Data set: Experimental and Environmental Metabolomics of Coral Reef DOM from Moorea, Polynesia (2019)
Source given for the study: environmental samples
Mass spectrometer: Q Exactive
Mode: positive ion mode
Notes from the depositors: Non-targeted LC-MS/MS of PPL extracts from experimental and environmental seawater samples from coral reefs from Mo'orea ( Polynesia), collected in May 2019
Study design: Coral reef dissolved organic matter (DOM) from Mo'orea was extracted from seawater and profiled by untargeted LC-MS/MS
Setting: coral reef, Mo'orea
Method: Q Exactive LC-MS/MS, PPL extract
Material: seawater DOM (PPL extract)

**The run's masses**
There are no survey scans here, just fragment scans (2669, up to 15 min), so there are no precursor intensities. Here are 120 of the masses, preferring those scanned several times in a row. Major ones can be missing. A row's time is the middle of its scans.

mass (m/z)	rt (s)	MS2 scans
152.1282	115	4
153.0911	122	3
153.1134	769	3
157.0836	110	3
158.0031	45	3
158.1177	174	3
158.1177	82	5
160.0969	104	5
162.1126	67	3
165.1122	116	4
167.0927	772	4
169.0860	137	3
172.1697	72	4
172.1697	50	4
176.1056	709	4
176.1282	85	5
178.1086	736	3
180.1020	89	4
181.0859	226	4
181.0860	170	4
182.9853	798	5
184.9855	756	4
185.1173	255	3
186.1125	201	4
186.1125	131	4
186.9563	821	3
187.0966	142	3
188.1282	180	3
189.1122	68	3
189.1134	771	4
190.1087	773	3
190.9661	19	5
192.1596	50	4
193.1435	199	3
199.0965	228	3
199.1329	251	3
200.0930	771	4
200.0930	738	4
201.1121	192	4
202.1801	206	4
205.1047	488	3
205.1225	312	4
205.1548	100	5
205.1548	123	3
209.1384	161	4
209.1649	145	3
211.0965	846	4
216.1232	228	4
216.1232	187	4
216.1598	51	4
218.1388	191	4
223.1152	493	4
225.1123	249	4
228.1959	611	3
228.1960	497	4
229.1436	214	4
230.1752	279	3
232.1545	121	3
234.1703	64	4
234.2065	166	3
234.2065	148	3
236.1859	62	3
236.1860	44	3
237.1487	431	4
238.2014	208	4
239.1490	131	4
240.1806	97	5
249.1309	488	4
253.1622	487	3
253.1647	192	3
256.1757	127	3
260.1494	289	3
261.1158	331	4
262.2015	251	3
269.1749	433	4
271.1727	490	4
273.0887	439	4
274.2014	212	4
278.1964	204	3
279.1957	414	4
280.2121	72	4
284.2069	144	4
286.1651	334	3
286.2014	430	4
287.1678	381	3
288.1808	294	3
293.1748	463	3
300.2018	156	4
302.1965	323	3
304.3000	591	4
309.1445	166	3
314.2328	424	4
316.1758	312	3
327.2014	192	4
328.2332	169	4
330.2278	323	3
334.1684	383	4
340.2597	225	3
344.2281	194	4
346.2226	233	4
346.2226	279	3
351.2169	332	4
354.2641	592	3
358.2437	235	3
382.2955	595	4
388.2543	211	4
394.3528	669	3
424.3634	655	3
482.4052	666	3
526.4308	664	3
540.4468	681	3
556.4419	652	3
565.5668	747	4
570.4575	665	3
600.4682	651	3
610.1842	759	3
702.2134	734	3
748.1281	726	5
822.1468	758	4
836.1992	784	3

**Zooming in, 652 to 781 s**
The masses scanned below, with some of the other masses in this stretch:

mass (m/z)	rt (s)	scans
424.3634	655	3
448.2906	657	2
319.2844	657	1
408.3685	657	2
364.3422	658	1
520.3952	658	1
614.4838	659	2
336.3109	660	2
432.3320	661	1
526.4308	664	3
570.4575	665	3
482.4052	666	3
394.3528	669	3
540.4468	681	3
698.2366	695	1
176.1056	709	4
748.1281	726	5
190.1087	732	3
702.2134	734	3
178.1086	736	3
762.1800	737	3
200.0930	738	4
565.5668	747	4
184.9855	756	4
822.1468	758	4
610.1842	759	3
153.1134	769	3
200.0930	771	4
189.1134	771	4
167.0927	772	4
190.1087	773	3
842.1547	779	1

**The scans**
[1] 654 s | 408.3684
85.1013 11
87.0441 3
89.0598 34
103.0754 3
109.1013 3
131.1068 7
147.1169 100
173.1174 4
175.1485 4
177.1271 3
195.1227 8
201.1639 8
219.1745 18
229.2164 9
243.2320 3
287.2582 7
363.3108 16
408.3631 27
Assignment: Best ion formula, uncertain: C22H50NO5+. Estimated probability 0.55.
Structure candidates for C22H46O5 [M+NH4]+, most likely first:
  2-[2-[2-(2-tetradecoxyethoxy)ethoxy]ethoxy]ethanol, CCCCCCCCCCCCCCOCCOCCOCCOCCO: 27%
  other: 73%
Fragment ions:
  85.1013 = C6H13+
  131.1068 = C7H15O2+
  147.1169 = C11H15+
  195.1227 = C8H19O5+
  201.1639 = C15H21+
  219.1745 = C15H23O+
  363.3108 = C20H43O5+ loss of C2H7N

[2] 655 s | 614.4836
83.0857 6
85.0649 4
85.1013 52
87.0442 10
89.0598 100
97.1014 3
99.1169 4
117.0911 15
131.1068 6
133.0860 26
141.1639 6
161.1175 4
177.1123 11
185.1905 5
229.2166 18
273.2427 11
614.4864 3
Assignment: Likely formula C31H64O10 ([M+NH4]+, ion C31H68NO10+). Estimated probability 0.99. Class: Organooxygen compounds.
Structure candidates for C31H64O10 [M+NH4]+, most likely first:
  CCCCCCCCCCOCCOCCOCCOCCOCCOCCOCCOCCOCCOC(C)C: 18%
  other: 82%
Fragment ions:
  83.0857 = C6H11+
  85.0649 = C5H9O+
  85.1013 = C6H13+
  87.0442 = C4H7O2+
  89.0598 = C4H9O2+
  99.1169 = C7H15+
  117.0911 = C6H13O2+
  131.1068 = C7H15O2+
  141.1639 = C10H21+
  177.1123 = C8H17O4+
  185.1905 = C12H25O+
  229.2166 = C14H29O2+
  273.2427 = C16H33O3+
  614.4864 = precursor

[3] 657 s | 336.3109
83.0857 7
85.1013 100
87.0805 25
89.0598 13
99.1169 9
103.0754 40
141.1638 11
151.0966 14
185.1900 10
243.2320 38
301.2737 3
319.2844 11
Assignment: [M+NH4]+ of C18H38O4; a weak lead is Triethylene Glycol Monododecyl Ether, CCCCCCCCCCCCOCCOCCOCCO or something close to it. Estimated probability 0.60. Class: Organooxygen compounds.
Fragment ions:
  83.0857 = C6H11+
  85.1013 = C6H13+
  87.0805 = C5H11O+
  99.1169 = C7H15+
  103.0754 = C5H11O2+
  141.1638 = C10H21+
  151.0966 = C6H15O4+
  243.2320 = C15H31O2+
  319.2844 = C18H39O4+ loss of NH3

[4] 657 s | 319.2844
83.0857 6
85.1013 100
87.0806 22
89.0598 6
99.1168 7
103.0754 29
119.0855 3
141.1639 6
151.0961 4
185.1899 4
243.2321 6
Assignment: Elutes with scan 3, and together they fit one molecule, C18H38O4, as [M+NH4]+ there and [M+H]+ here. [M+H]+ of C18H38O4; a weak lead is Triethylene Glycol Monododecyl Ether, CCCCCCCCCCCCOCCOCCOCCO or something close to it. Estimated probability 0.56. Class: Organooxygen compounds.
Fragment ions:
  83.0857 = C6H11+
  85.1013 = C6H13+
  87.0806 = C5H11O+
  99.1168 = C7H15+
  103.0754 = C5H11O2+
  141.1639 = C10H21+
  243.2321 = C15H31O2+ loss of C3H8O2

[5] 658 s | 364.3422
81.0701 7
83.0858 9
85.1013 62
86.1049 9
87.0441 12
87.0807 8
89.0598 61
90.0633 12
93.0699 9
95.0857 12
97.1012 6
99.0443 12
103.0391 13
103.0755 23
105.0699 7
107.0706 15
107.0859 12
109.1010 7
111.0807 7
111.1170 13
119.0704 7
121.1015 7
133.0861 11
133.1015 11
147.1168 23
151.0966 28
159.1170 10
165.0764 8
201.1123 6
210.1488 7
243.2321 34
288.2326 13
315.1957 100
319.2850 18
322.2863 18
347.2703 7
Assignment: Likely formula C20H42O4 ([M+NH4]+, ion C20H46NO4+). A better scan would help confirm this. Estimated probability 0.70.
Structure candidates for C20H42O4 [M+NH4]+, most likely first:
  2-[2-(2-tetradecoxyethoxy)ethoxy]ethanol, CCCCCCCCCCCCCCOCCOCCOCCO: 24%
  other: 76%
Fragment ions:
  81.0701 = C6H9+
  83.0858 = C6H11+
  85.1013 = C6H13+
  87.0441 = C4H7O2+
  87.0807 = C5H11O+
  93.0699 = C7H9+
  95.0857 = C7H11+
  97.1012 = C7H13+
  99.0443 = C5H7O2+
  103.0391 = C4H7O3+
  103.0755 = C5H11O2+
  105.0699 = C8H9+
  107.0706 = C4H11O3+
  107.0859 = C8H11+
  109.1010 = C8H13+
  111.0807 = C7H11O+
  111.1170 = C8H15+
  119.0704 = C5H11O3+
  147.1168 = C11H15+
  151.0966 = C6H15O4+
  319.2850 = C18H39O4+ loss of C2H7N

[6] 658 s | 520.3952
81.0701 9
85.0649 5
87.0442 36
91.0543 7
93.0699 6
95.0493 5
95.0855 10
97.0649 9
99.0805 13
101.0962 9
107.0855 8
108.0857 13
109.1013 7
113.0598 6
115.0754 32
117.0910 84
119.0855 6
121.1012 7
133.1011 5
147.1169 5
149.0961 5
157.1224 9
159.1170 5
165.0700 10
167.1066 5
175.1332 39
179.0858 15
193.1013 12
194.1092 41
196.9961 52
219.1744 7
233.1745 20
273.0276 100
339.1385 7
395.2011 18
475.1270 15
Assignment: Low-mass fragments fit 159.1170 C12H15+, 157.1224 C9H17O2+, 149.0961 C10H13O+, 119.0855 C9H11+, 117.0910 C6H13O2+, 115.0754 C6H11O2+, 113.0598 C6H9O2+, 109.1013 C8H13+, 107.0855 C8H11+, 101.0962 C6H13O+, 99.0805 C6H11O+, 97.0649 C6H9O+, 95.0855 C7H11+, 95.0493 C6H7O+, 93.0699 C7H9+, 91.0543 C7H7+, 87.0442 C4H7O2+, 85.0649 C5H9O+, 81.0701 C6H9+.

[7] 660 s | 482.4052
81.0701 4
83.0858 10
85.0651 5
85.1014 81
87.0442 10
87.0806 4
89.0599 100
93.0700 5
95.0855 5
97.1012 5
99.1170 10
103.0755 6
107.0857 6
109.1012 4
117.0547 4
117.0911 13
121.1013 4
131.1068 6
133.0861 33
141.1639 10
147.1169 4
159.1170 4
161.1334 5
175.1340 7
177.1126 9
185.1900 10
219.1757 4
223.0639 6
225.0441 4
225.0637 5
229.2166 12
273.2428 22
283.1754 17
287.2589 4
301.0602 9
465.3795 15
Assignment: [M+NH4]+ of C25H52O7; a weak lead is CCCCCCCCCCCCCOCCOCCOCCOCCOCCOCCO or something close to it. Estimated probability 0.50. Class: Organooxygen compounds.
Fragment ions:
  83.0858 = C6H11+
  85.0651 = C5H9O+
  85.1014 = C6H13+
  87.0442 = C4H7O2+
  87.0806 = C5H11O+
  93.0700 = C7H9+
  95.0855 = C7H11+
  97.1012 = C7H13+
  99.1170 = C7H15+
  103.0755 = C5H11O2+
  107.0857 = C8H11+
  117.0911 = C6H13O2+
  131.1068 = C7H15O2+
  141.1639 = C10H21+
  147.1169 = C11H15+
  161.1334 = C12H17+
  185.1900 = C12H25O+
  229.2166 = C14H29O2+
  283.1754 = C12H27O7+
  465.3795 = C25H53O7+ loss of NH3

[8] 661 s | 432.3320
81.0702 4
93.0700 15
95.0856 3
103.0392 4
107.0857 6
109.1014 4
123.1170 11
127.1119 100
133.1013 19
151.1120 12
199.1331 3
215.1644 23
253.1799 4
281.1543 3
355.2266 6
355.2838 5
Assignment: Best ion formula, uncertain: C23H46NO6+.
Fragment ions:
  93.0700 = C7H9+
  103.0392 = C4H7O3+
  107.0857 = C8H11+
  123.1170 = C9H15+
  127.1119 = C8H15O+
  151.1120 = C10H15O+
  215.1644 = C12H23O3+
  355.2838 = C21H39O4+ loss of C2H7NO2

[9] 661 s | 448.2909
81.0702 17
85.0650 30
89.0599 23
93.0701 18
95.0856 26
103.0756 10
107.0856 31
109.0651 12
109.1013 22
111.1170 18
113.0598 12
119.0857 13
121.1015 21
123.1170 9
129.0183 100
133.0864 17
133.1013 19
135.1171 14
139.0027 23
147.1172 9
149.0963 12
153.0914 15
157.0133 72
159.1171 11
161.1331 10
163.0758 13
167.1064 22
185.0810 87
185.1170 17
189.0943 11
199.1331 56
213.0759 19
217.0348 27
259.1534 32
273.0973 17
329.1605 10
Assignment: Best ion formula, uncertain: C22H42NO8+. Estimated probability 0.75.
Fragment ions:
  81.0702 = C6H9+
  85.0650 = C5H9O+
  89.0599 = C4H9O2+
  93.0701 = C7H9+
  95.0856 = C7H11+
  103.0756 = C5H11O2+
  107.0856 = C8H11+
  109.0651 = C7H9O+
  109.1013 = C8H13+
  111.1170 = C8H15+
  113.0598 = C6H9O2+
  119.0857 = C9H11+
  123.1170 = C9H15+
  129.0183 = C5H5O4+
  135.1171 = C10H15+
  147.1172 = C11H15+
  149.0963 = C10H13O+
  153.0914 = C9H13O2+
  157.0133 = C6H5O5+
  159.1171 = C12H15+
  161.1331 = C12H17+
  163.0758 = C10H11O2+
  167.1064 = C10H15O2+
  185.0810 = C9H13O4+
  185.1170 = C10H17O3+
  199.1331 = C11H19O3+
  213.0759 = C10H13O5+
  217.0348 = C8H9O7+
  259.1534 = C13H23O5+

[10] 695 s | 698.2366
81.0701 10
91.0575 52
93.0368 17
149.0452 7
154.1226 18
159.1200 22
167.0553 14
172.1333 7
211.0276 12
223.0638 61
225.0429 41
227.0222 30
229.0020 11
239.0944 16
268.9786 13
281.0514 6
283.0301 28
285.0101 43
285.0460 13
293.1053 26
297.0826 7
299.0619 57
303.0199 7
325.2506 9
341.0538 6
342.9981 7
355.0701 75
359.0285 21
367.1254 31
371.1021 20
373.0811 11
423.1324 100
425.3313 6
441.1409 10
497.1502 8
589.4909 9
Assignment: Low-mass fragments fit 172.1333 C9H18NO2+, 154.1226 C9H16NO+, 81.0701 C6H9+.

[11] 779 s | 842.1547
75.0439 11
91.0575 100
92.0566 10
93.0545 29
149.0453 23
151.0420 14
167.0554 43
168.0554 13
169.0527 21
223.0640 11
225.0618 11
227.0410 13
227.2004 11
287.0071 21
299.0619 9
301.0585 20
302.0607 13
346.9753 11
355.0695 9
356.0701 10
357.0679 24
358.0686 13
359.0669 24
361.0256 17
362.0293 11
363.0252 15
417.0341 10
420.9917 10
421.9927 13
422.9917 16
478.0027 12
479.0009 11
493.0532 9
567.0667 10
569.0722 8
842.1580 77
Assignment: Low-mass fragments fit 168.0554 C10H6N3+, 93.0545 C3H9O3+, 75.0439 C3H7O2+.

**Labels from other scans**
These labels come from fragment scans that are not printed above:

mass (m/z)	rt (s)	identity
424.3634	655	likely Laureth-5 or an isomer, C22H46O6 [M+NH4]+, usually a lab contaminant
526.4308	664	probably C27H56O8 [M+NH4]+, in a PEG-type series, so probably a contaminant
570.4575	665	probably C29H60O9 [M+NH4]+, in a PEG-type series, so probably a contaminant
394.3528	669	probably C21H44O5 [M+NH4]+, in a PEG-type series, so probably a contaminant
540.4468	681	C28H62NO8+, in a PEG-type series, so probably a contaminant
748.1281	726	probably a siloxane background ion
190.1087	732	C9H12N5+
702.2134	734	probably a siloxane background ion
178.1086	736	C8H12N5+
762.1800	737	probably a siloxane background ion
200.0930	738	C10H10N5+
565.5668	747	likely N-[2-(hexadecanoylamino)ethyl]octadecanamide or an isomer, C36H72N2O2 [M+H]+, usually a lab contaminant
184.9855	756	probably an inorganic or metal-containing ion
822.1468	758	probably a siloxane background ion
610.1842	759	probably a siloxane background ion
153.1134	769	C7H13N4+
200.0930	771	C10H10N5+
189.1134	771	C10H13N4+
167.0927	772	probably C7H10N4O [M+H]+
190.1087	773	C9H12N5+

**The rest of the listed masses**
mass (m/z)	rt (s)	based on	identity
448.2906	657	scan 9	tentatively C22H42NO8+
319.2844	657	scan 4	tentatively Triethylene Glycol Monododecyl Ether or an isomer, C18H38O4 [M+H]+, usually a lab contaminant
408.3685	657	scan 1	tentatively C22H50NO5+, in a PEG-type series, so probably a contaminant
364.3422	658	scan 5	probably C20H42O4 [M+NH4]+, in a PEG-type series, so probably a contaminant
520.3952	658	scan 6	no label
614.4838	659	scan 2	probably C31H64O10 [M+NH4]+
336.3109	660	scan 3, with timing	probably [M+NH4]+ of the molecule that gives 319.2844 (tentatively Triethylene Glycol Monododecyl Ether or an isomer), usually a lab contaminant
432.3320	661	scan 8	tentatively C23H46NO6+
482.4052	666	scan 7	tentatively CCCCCCCCCCCCCOCCOCCOCCOCCOCCOCCO or an isomer, C25H52O7 [M+NH4]+, usually a lab contaminant
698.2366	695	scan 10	no label
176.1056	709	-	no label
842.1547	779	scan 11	no label

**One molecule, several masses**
- At 657 s, 2 masses probably come from one molecule, tentatively Triethylene Glycol Monododecyl Ether or an isomer (C18H38O4), usually a lab contaminant: 319.2844 [M+H]+ and 336.3109 [M+NH4]+.